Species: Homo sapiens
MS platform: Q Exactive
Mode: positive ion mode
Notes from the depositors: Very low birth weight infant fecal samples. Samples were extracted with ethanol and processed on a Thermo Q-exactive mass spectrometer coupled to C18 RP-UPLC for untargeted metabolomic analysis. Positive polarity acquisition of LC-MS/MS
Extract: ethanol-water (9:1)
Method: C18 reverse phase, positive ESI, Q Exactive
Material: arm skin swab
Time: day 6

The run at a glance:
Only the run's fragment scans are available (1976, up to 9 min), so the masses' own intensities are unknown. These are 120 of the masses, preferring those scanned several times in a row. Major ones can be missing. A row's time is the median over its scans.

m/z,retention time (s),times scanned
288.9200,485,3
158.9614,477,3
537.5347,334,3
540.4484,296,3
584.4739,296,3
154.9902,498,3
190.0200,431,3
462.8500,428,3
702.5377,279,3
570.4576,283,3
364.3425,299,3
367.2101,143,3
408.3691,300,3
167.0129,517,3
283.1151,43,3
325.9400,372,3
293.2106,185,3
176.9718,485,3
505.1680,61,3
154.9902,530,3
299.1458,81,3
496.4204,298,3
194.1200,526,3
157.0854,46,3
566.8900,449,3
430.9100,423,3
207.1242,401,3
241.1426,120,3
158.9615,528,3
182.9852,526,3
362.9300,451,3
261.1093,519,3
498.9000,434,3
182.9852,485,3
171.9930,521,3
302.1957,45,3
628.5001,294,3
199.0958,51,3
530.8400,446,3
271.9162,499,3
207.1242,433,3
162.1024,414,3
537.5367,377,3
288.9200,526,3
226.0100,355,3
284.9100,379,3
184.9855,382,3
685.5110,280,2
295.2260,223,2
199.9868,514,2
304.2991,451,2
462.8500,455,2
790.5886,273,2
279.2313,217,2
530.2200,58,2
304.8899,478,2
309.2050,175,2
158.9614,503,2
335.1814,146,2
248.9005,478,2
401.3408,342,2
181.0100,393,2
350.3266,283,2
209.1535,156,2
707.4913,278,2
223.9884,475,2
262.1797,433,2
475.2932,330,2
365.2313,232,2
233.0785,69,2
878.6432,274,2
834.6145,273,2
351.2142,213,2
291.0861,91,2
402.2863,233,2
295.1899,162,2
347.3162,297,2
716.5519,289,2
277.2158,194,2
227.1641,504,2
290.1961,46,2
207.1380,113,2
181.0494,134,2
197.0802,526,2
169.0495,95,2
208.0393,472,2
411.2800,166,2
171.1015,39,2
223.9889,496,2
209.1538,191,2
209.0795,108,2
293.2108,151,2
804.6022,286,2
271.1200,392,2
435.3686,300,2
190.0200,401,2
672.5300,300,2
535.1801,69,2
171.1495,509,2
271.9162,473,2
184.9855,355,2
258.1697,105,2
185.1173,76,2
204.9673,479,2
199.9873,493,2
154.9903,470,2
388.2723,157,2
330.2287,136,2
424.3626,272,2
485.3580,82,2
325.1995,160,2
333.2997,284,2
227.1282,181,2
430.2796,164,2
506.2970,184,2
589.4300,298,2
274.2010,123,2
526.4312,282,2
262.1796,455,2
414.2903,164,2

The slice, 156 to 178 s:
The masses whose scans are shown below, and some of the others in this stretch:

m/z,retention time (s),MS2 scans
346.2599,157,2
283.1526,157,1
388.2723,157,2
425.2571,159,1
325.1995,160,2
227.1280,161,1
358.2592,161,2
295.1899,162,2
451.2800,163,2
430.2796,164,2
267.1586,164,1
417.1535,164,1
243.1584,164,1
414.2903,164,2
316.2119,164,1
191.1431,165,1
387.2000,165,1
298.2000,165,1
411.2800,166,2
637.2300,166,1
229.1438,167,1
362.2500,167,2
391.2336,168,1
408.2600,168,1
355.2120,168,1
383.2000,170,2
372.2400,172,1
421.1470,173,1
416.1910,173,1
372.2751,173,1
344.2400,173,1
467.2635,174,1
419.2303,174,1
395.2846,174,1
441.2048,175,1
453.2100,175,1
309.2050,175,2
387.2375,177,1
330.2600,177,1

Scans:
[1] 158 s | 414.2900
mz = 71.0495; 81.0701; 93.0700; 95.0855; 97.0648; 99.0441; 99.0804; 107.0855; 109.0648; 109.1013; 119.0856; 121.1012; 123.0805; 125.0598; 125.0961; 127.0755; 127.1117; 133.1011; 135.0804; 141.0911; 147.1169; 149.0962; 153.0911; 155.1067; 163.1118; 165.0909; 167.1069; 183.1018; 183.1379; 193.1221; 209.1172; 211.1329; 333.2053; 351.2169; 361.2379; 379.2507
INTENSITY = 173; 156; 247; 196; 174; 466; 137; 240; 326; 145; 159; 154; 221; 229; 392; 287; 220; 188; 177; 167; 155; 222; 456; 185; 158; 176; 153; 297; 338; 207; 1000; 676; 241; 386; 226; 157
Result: By mass alone: 147.1169 C11H15+, 133.1011 C10H13+, 121.1012 C9H13+, 119.0856 C9H11+, 109.1013 C8H13+, 107.0855 C8H11+, 95.0855 C7H11+, 93.0700 C7H9+, 81.0701 C6H9+. Formula: undetermined. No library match.

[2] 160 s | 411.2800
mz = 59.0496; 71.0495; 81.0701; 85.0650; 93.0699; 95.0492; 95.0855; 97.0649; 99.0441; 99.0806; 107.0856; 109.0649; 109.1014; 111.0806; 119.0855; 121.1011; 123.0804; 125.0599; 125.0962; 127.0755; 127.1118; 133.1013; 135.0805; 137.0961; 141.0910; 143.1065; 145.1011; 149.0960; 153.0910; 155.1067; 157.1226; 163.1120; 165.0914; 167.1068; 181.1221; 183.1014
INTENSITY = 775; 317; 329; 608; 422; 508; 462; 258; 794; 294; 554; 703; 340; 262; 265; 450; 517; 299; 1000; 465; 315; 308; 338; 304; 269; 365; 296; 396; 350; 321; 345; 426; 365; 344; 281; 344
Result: By mass alone: 145.1011 C11H13+, 133.1013 C10H13+, 121.1011 C9H13+, 119.0855 C9H11+, 109.1014 C8H13+, 107.0856 C8H11+, 95.0855 C7H11+, 93.0699 C7H9+, 81.0701 C6H9+, 59.0496 C3H7O+. Formula: undetermined. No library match.

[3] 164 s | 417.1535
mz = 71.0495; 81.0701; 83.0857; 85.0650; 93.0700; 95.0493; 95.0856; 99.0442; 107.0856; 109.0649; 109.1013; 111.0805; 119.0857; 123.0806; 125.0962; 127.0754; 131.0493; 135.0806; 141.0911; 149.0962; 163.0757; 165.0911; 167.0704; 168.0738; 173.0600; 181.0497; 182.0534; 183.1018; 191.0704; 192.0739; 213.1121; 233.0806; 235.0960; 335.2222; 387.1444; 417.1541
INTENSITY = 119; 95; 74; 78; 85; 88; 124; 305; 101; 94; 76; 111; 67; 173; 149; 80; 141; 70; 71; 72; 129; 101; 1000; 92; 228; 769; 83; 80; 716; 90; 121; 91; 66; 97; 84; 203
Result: Ion formula C22H25O8+; adduct and structure open. A better scan would help confirm this. (p = 0.93).
Peak formulas, by exact mass:
  m/z 417.1541 C22H25O8+ precursor
  m/z 387.1444 C21H23O7+ loss of CH2O
  m/z 235.0960 C13H15O4+ loss of C9H10O4
  m/z 233.0806 C13H13O4+ loss of C9H12O4
  m/z 213.1121 C11H17O4+
  m/z 191.0704 C11H11O3+
  m/z 183.1018 C10H15O3+
  m/z 181.0497 C9H9O4+
  m/z 173.0600 C11H9O2+
  m/z 167.0704 C9H11O3+
  m/z 165.0911 C10H13O2+
  m/z 163.0757 C10H11O2+
  m/z 149.0962 C10H13O+
  m/z 141.0911 C8H13O2+
  m/z 135.0806 C9H11O+
  m/z 131.0493 C9H7O+
  m/z 127.0754 C7H11O2+
  m/z 125.0962 C8H13O+
  m/z 119.0857 C9H11+
  m/z 111.0805 C7H11O+
  m/z 109.1013 C8H13+
  m/z 109.0649 C7H9O+
  m/z 107.0856 C8H11+
  m/z 99.0442 C5H7O2+
  m/z 95.0856 C7H11+
  m/z 95.0493 C6H7O+
  m/z 93.0700 C7H9+
  m/z 85.0650 C5H9O+
  m/z 83.0857 C6H11+
  m/z 81.0701 C6H9+
  m/z 71.0495 C4H7O+

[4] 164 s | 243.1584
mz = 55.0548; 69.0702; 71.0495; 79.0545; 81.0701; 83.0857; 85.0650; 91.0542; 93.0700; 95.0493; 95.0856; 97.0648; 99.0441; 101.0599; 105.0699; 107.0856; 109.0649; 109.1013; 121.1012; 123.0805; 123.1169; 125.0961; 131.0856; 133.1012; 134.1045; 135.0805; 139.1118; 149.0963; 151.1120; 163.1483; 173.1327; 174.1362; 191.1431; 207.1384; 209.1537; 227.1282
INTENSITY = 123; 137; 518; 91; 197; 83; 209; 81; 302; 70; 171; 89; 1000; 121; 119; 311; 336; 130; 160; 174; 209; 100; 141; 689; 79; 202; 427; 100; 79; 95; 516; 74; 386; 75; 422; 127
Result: C13H23O4+; most likely C13H22O4 as [M+H]+. No structure assigned. (p = 0.90).
Peak formulas, by exact mass:
  m/z 227.1282 C12H19O4+ loss of CH4
  m/z 207.1384 C13H19O2+ loss of 2 H2O
  m/z 163.1483 C12H19+ loss of CH4O4
  m/z 151.1120 C10H15O+ loss of C3H8O3
  m/z 149.0963 C10H13O+
  m/z 139.1118 C9H15O+ loss of C4H8O3
  m/z 133.1012 C10H13+
  m/z 131.0856 C10H11+
  m/z 125.0961 C8H13O+ loss of C5H10O3
  m/z 123.1169 C9H15+ loss of C4H8O4
  m/z 121.1012 C9H13+ loss of C4H10O4
  m/z 109.1013 C8H13+ loss of C5H10O4
  m/z 109.0649 C7H9O+ loss of C6H14O3
  m/z 107.0856 C8H11+ loss of C5H12O4
  m/z 105.0699 C8H9+
  m/z 101.0599 C5H9O2+ loss of C8H14O2
  m/z 99.0441 C5H7O2+ loss of C8H16O2
  m/z 97.0648 C6H9O+ loss of C7H14O3
  m/z 95.0856 C7H11+ loss of C6H12O4
  m/z 95.0493 C6H7O+ loss of C7H16O3
  m/z 93.0700 C7H9+ loss of C6H14O4
  m/z 91.0542 C7H7+
  m/z 85.0650 C5H9O+ loss of C8H14O3
  m/z 83.0857 C6H11+ loss of C7H12O4
  m/z 81.0701 C6H9+ loss of C7H14O4
  m/z 79.0545 C6H7+ loss of C7H16O4
  m/z 71.0495 C4H7O+ loss of C9H16O3
  m/z 69.0702 C5H9+ loss of C8H14O4
  m/z 55.0548 C4H7+ loss of C9H16O4

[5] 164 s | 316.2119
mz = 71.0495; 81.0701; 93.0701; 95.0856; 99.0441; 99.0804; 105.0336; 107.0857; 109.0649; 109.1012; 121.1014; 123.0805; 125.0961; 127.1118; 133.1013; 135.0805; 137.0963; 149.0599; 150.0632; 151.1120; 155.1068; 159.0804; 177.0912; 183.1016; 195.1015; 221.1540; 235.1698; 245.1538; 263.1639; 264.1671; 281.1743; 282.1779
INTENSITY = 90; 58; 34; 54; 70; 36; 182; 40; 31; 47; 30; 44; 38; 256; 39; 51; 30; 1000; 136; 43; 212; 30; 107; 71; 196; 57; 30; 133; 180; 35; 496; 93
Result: C16H30NO5+; most likely C16H26O5 as [M+NH4]+. No structure assigned. (p = 0.78).
Peak formulas, by exact mass:
  m/z 281.1743 C16H25O4+ loss of H2O + NH3
  m/z 263.1639 C16H23O3+ loss of 2 H2O + NH3
  m/z 245.1538 C16H21O2+
  m/z 221.1540 C14H21O2+
  m/z 183.1016 C10H15O3+ loss of C6H15NO2
  m/z 155.1068 C9H15O2+ loss of C7H15NO3
  m/z 151.1120 C10H15O+ loss of C6H15NO4
  m/z 149.0599 C9H9O2+
  m/z 135.0805 C9H11O+
  m/z 127.1118 C8H15O+ loss of C8H15NO4
  m/z 109.1012 C8H13+
  m/z 107.0857 C8H11+
  m/z 105.0336 C7H5O+
  m/z 99.0441 C5H7O2+
  m/z 95.0856 C7H11+
  m/z 81.0701 C6H9+
  m/z 71.0495 C4H7O+

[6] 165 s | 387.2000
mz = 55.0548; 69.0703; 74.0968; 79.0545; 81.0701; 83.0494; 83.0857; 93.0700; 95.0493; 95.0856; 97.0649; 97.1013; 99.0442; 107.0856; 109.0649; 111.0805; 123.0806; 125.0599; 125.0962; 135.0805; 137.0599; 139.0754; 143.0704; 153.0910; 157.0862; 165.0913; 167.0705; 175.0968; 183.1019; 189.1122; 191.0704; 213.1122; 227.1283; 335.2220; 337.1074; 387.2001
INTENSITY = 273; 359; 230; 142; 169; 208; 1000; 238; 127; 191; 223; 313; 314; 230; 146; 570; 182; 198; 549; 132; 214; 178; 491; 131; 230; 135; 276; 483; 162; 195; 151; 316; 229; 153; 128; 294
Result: Tentative composition C19H31O8+. A better scan would help confirm this. (p = 0.73).
Peak formulas, by exact mass:
  m/z 387.2001 C19H31O8+ precursor
  m/z 227.1283 C12H19O4+ loss of C7H12O4
  m/z 213.1122 C11H17O4+ loss of C8H14O4
  m/z 191.0704 C11H11O3+
  m/z 189.1122 C9H17O4+ loss of C10H14O4
  m/z 183.1019 C10H15O3+
  m/z 175.0968 C8H15O4+
  m/z 167.0705 C9H11O3+
  m/z 165.0913 C10H13O2+
  m/z 157.0862 C8H13O3+
  m/z 153.0910 C9H13O2+
  m/z 143.0704 C7H11O3+
  m/z 139.0754 C8H11O2+
  m/z 137.0599 C8H9O2+
  m/z 135.0805 C9H11O+
  m/z 125.0962 C8H13O+
  m/z 125.0599 C7H9O2+
  m/z 111.0805 C7H11O+
  m/z 109.0649 C7H9O+
  m/z 107.0856 C8H11+
  m/z 99.0442 C5H7O2+
  m/z 97.1013 C7H13+
  m/z 97.0649 C6H9O+
  m/z 95.0856 C7H11+
  m/z 95.0493 C6H7O+
  m/z 93.0700 C7H9+
  m/z 83.0857 C6H11+
  m/z 83.0494 C5H7O+
  m/z 81.0701 C6H9+
  m/z 79.0545 C6H7+
  m/z 69.0703 C5H9+
  m/z 55.0548 C4H7+

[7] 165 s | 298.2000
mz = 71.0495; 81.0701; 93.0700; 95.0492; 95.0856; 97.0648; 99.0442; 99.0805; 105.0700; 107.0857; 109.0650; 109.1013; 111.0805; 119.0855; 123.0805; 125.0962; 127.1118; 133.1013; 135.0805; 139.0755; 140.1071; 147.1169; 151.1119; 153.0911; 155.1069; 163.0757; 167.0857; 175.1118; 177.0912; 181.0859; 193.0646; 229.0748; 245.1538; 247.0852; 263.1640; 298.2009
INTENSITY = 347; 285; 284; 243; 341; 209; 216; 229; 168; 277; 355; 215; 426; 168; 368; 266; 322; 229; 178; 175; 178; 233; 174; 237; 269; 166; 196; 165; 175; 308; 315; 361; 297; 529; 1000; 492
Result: Tentative composition C16H28NO4+. (p = 0.61).
Peak formulas, by exact mass:
  m/z 298.2009 C16H28NO4+ precursor
  m/z 263.1640 C16H23O3+ loss of H2O + NH3
  m/z 245.1538 C16H21O2+ loss of 2 H2O + NH3
  m/z 181.0859 C10H13O3+ loss of C6H15NO
  m/z 167.0857 C13H11+
  m/z 163.0757 C10H11O2+
  m/z 155.1069 C9H15O2+ loss of C7H13NO2
  m/z 153.0911 C9H13O2+ loss of C7H15NO2
  m/z 151.1119 C10H15O+ loss of C6H13NO3
  m/z 147.1169 C11H15+ loss of C5H13NO4
  m/z 140.1071 C8H14NO+ loss of C8H14O3
  m/z 139.0755 C8H11O2+ loss of C8H17NO2
  m/z 135.0805 C9H11O+ loss of C7H17NO3
  m/z 133.1013 C10H13+ loss of C6H15NO4
  m/z 127.1118 C8H15O+ loss of C8H13NO3
  m/z 125.0962 C8H13O+ loss of C8H15NO3
  m/z 119.0855 C9H11+ loss of C7H17NO4
  m/z 111.0805 C7H11O+ loss of C9H17NO3
  m/z 109.1013 C8H13+ loss of C8H15NO4
  m/z 109.0650 C7H9O+ loss of C9H19NO3
  m/z 107.0857 C8H11+ loss of C8H17NO4
  m/z 105.0700 C8H9+ loss of C8H19NO4
  m/z 99.0805 C6H11O+ loss of C10H17NO3
  m/z 99.0442 C5H7O2+ loss of C11H21NO2
  m/z 97.0648 C6H9O+
  m/z 95.0856 C7H11+
  m/z 95.0492 C6H7O+
  m/z 93.0700 C7H9+
  m/z 81.0701 C6H9+
  m/z 71.0495 C4H7O+

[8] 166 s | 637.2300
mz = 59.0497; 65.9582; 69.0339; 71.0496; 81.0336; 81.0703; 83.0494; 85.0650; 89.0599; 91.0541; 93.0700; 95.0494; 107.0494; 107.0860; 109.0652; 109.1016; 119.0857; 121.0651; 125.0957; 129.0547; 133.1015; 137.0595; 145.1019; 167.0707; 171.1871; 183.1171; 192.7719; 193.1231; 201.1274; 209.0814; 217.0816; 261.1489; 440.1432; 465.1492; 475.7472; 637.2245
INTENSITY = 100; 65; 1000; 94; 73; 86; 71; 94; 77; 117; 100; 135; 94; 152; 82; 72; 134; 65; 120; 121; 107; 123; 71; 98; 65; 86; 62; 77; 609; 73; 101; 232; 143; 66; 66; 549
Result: C32H38NaO12+; most likely C32H38O12 as [M+Na]+. No structure assigned. A better scan would help confirm this. (p = 0.71).
Chance of each structure for C32H38O12 [M+Na]+:
  0.12 buddlenol C, COc1cc(C(O)C(CO)Oc2c(OC)cc(C3OCC4C(c5cc(OC)c(O)c(OC)c5)OCC34)cc2OC)ccc1O
  0.88 not listed
Peak formulas, by exact mass:
  m/z 637.2245 C32H38NaO12+ precursor
  m/z 465.1492 C24H26NaO8+ loss of C8H12O4
  m/z 440.1432 C22H25NaO8+•
  m/z 261.1489 C16H21O3+
  m/z 209.0814 C11H13O4+
  m/z 201.1274 C14H17O+
  m/z 193.1231 C12H17O2+
  m/z 183.1171 C14H15+
  m/z 167.0707 C9H11O3+
  m/z 145.1019 C11H13+
  m/z 137.0595 C8H9O2+
  m/z 133.1015 C10H13+
  m/z 129.0547 C6H9O3+
  m/z 125.0957 C8H13O+
  m/z 121.0651 C8H9O+
  m/z 119.0857 C9H11+
  m/z 109.1016 C8H13+
  m/z 109.0652 C7H9O+
  m/z 107.0860 C8H11+
  m/z 107.0494 C7H7O+
  m/z 95.0494 C6H7O+
  m/z 93.0700 C7H9+
  m/z 91.0541 C7H7+
  m/z 89.0599 C4H9O2+
  m/z 85.0650 C5H9O+
  m/z 83.0494 C5H7O+
  m/z 81.0703 C6H9+
  m/z 81.0336 C5H5O+
  m/z 71.0496 C4H7O+
  m/z 69.0339 C4H5O+
  m/z 59.0497 C3H7O+

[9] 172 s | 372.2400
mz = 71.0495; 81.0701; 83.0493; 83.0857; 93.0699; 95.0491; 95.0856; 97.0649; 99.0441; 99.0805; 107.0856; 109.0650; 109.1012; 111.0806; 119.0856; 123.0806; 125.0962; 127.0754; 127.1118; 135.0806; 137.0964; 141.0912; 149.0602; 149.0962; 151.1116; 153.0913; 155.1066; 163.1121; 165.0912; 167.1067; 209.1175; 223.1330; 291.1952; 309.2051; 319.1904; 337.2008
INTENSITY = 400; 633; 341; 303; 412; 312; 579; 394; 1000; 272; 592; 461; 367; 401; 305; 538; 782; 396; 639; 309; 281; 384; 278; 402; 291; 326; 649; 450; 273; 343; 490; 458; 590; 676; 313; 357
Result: Tentative composition C19H34NO6+. (p = 0.59).
Peak formulas, by exact mass:
  m/z 337.2008 C19H29O5+ loss of H2O + NH3
  m/z 319.1904 C19H27O4+ loss of 2 H2O + NH3
  m/z 309.2051 C18H29O4+ loss of CH5NO2
  m/z 291.1952 C18H27O3+
  m/z 223.1330 C13H19O3+ loss of C6H15NO3
  m/z 209.1175 C12H17O3+ loss of C7H17NO3
  m/z 167.1067 C10H15O2+
  m/z 165.0912 C10H13O2+
  m/z 163.1121 C11H15O+
  m/z 155.1066 C9H15O2+
  m/z 153.0913 C9H13O2+
  m/z 151.1116 C10H15O+
  m/z 149.0962 C10H13O+
  m/z 149.0602 C9H9O2+
  m/z 141.0912 C8H13O2+
  m/z 137.0964 C9H13O+
  m/z 135.0806 C9H11O+
  m/z 127.1118 C8H15O+
  m/z 127.0754 C7H11O2+
  m/z 125.0962 C8H13O+
  m/z 119.0856 C9H11+
  m/z 111.0806 C7H11O+
  m/z 109.1012 C8H13+
  m/z 109.0650 C7H9O+
  m/z 107.0856 C8H11+
  m/z 99.0805 C6H11O+
  m/z 99.0441 C5H7O2+
  m/z 97.0649 C6H9O+
  m/z 95.0856 C7H11+
  m/z 95.0491 C6H7O+
  m/z 93.0699 C7H9+
  m/z 83.0857 C6H11+
  m/z 83.0493 C5H7O+
  m/z 81.0701 C6H9+
  m/z 71.0495 C4H7O+

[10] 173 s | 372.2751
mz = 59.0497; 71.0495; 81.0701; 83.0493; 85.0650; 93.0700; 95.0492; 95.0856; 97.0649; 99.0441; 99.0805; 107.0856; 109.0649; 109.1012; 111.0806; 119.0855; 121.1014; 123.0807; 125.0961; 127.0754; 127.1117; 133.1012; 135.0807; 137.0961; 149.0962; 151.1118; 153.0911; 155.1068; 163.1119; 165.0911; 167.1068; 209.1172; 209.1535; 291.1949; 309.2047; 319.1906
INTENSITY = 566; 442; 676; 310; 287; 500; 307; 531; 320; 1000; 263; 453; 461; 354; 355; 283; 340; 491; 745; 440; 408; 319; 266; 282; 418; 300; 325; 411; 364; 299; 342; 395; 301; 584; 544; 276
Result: C20H38NO5+; most likely C20H34O5 as [M+NH4]+. No structure assigned. A better scan would help confirm this. (p = 0.89).
Peak formulas, by exact mass:
  m/z 309.2047 C18H29O4+
  m/z 291.1949 C18H27O3+
  m/z 209.1535 C13H21O2+ loss of C7H17NO3
  m/z 167.1068 C10H15O2+
  m/z 165.0911 C10H13O2+
  m/z 163.1119 C11H15O+
  m/z 155.1068 C9H15O2+
  m/z 153.0911 C9H13O2+
  m/z 151.1118 C10H15O+
  m/z 149.0962 C10H13O+
  m/z 137.0961 C9H13O+
  m/z 135.0807 C9H11O+
  m/z 133.1012 C10H13+
  m/z 127.1117 C8H15O+
  m/z 127.0754 C7H11O2+
  m/z 125.0961 C8H13O+
  m/z 121.1014 C9H13+
  m/z 119.0855 C9H11+
  m/z 111.0806 C7H11O+
  m/z 109.1012 C8H13+
  m/z 109.0649 C7H9O+
  m/z 107.0856 C8H11+
  m/z 99.0805 C6H11O+
  m/z 99.0441 C5H7O2+
  m/z 97.0649 C6H9O+
  m/z 95.0856 C7H11+
  m/z 95.0492 C6H7O+
  m/z 93.0700 C7H9+
  m/z 85.0650 C5H9O+
  m/z 83.0493 C5H7O+
  m/z 81.0701 C6H9+
  m/z 71.0495 C4H7O+
  m/z 59.0497 C3H7O+

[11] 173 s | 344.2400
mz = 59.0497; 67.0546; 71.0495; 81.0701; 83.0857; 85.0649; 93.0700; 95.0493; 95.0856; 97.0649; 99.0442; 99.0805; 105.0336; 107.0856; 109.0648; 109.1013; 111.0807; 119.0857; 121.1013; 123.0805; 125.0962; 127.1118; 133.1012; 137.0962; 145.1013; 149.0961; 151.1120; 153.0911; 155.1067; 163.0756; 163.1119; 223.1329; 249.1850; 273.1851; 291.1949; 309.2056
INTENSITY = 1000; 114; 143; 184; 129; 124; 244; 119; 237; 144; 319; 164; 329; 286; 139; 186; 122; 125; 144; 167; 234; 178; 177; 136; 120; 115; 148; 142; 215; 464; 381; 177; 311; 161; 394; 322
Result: By mass alone: 145.1013 C11H13+, 133.1012 C10H13+, 121.1013 C9H13+, 119.0857 C9H11+, 109.1013 C8H13+, 107.0856 C8H11+, 95.0856 C7H11+, 93.0700 C7H9+, 83.0857 C6H11+, 81.0701 C6H9+, 67.0546 C5H7+, 59.0497 C3H7O+. Formula: undetermined. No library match.

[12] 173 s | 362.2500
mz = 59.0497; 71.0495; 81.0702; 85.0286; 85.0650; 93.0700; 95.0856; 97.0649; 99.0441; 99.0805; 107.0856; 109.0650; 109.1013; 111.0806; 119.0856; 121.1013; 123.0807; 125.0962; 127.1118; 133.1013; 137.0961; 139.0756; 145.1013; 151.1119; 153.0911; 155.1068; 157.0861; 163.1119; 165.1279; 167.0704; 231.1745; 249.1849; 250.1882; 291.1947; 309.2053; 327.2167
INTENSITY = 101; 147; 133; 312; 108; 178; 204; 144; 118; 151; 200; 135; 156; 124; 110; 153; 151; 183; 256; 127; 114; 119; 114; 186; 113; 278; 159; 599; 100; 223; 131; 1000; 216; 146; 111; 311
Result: By mass alone: 165.1279 C11H17O+, 145.1013 C11H13+, 133.1013 C10H13+, 121.1013 C9H13+, 119.0856 C9H11+, 109.1013 C8H13+, 107.0856 C8H11+, 95.0856 C7H11+, 93.0700 C7H9+, 85.0286 C4H5O2+, 81.0702 C6H9+, 59.0497 C3H7O+. Formula: undetermined. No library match.

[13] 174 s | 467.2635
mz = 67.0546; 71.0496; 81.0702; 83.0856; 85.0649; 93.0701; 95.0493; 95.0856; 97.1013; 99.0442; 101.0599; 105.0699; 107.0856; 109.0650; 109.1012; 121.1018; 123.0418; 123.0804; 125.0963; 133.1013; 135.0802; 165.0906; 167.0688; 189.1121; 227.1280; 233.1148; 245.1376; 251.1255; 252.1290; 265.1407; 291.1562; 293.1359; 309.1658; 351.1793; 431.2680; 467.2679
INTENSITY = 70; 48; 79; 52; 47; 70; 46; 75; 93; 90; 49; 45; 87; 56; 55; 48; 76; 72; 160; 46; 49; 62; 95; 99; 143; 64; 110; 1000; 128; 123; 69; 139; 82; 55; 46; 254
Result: By mass alone: 109.1012 C8H13+, 107.0856 C8H11+, 97.1013 C7H13+, 95.0856 C7H11+, 93.0701 C7H9+, 83.0856 C6H11+, 81.0702 C6H9+, 67.0546 C5H7+. Formula: undetermined. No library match.

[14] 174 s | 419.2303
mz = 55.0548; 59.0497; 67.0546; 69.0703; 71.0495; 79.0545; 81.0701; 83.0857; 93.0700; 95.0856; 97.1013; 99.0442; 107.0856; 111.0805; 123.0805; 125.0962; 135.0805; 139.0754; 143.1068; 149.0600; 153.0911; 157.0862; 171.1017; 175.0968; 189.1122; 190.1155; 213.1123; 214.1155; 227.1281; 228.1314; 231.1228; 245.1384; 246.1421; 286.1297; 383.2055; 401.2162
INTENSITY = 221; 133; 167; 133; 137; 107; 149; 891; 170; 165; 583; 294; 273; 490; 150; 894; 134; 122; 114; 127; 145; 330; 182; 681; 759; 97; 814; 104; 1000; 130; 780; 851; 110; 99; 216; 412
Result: Tentative composition C20H35O9+. A better scan would help confirm this. (p = 0.64).
Peak formulas, by exact mass:
  m/z 401.2162 C20H33O8+ loss of H2O
  m/z 383.2055 C20H31O7+ loss of 2 H2O
  m/z 245.1384 C12H21O5+ loss of C8H14O4
  m/z 231.1228 C11H19O5+ loss of C9H16O4
  m/z 227.1281 C12H19O4+ loss of C8H16O5
  m/z 213.1123 C11H17O4+
  m/z 189.1122 C9H17O4+
  m/z 175.0968 C8H15O4+
  m/z 171.1017 C9H15O3+
  m/z 157.0862 C8H13O3+
  m/z 153.0911 C9H13O2+
  m/z 149.0600 C9H9O2+
  m/z 143.1068 C8H15O2+
  m/z 139.0754 C8H11O2+
  m/z 135.0805 C9H11O+
  m/z 125.0962 C8H13O+
  m/z 111.0805 C7H11O+
  m/z 107.0856 C8H11+
  m/z 99.0442 C5H7O2+
  m/z 97.1013 C7H13+
  m/z 95.0856 C7H11+
  m/z 93.0700 C7H9+
  m/z 83.0857 C6H11+
  m/z 81.0701 C6H9+
  m/z 79.0545 C6H7+
  m/z 71.0495 C4H7O+
  m/z 69.0703 C5H9+
  m/z 67.0546 C5H7+
  m/z 59.0497 C3H7O+
  m/z 55.0548 C4H7+

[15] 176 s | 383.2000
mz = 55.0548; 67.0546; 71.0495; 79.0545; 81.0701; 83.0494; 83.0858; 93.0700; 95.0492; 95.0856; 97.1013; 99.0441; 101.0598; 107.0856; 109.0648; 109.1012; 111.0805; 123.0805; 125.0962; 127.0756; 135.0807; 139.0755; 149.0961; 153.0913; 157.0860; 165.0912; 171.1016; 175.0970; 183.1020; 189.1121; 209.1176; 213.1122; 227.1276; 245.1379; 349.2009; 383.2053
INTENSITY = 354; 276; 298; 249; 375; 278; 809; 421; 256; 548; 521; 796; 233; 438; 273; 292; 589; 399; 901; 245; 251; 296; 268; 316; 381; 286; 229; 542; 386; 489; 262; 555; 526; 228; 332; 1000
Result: By mass alone: 109.1012 C8H13+, 107.0856 C8H11+, 97.1013 C7H13+, 95.0856 C7H11+, 93.0700 C7H9+, 83.0858 C6H11+, 81.0701 C6H9+, 79.0545 C6H7+, 67.0546 C5H7+, 55.0548 C4H7+. Ranked ion formulas (unconfirmed): C19H31N2O4S+, score 0.21. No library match.

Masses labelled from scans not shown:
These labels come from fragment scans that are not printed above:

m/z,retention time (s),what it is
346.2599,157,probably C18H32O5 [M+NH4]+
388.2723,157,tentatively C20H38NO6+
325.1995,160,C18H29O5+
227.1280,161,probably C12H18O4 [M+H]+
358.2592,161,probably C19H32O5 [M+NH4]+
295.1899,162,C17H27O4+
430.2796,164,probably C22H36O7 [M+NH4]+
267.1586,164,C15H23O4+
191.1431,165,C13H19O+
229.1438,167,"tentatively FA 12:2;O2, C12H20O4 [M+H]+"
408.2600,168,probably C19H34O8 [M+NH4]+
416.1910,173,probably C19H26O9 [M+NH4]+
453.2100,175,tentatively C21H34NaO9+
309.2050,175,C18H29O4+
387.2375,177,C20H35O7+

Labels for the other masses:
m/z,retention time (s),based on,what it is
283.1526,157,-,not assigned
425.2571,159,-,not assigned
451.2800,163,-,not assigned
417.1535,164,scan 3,probably C22H25O8+
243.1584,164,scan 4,probably C13H22O4 [M+H]+
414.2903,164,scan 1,not assigned
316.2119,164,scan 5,probably C16H26O5 [M+NH4]+
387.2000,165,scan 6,tentatively C19H31O8+
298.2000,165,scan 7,tentatively C16H28NO4+
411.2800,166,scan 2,not assigned
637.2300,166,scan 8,probably C32H38O12 [M+Na]+
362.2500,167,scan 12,not assigned
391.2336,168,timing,probably [M+H]+ of the molecule that gives 408.2600 (C19H34O8)
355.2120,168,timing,probably [M+H-2H2O]+ of the molecule that gives 408.2600 (C19H34O8)
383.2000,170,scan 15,not assigned
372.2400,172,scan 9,tentatively C19H34NO6+
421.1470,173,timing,probably [M+Na]+ of the molecule that gives 416.1910 (C19H26O9)
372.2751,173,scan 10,probably C20H34O5 [M+NH4]+
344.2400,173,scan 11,not assigned
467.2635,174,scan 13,not assigned
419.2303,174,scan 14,tentatively C20H35O9+
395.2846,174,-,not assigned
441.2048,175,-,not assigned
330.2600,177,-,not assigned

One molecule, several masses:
- At 168 s, 3 masses probably come from one molecule, C19H34O8: 408.2600 [M+NH4]+, 391.2336 [M+H]+ and 355.2120 [M+H-2H2O]+.
- At 173 s, 2 masses probably come from one molecule, C19H26O9: 416.1910 [M+NH4]+ and 421.1470 [M+Na]+.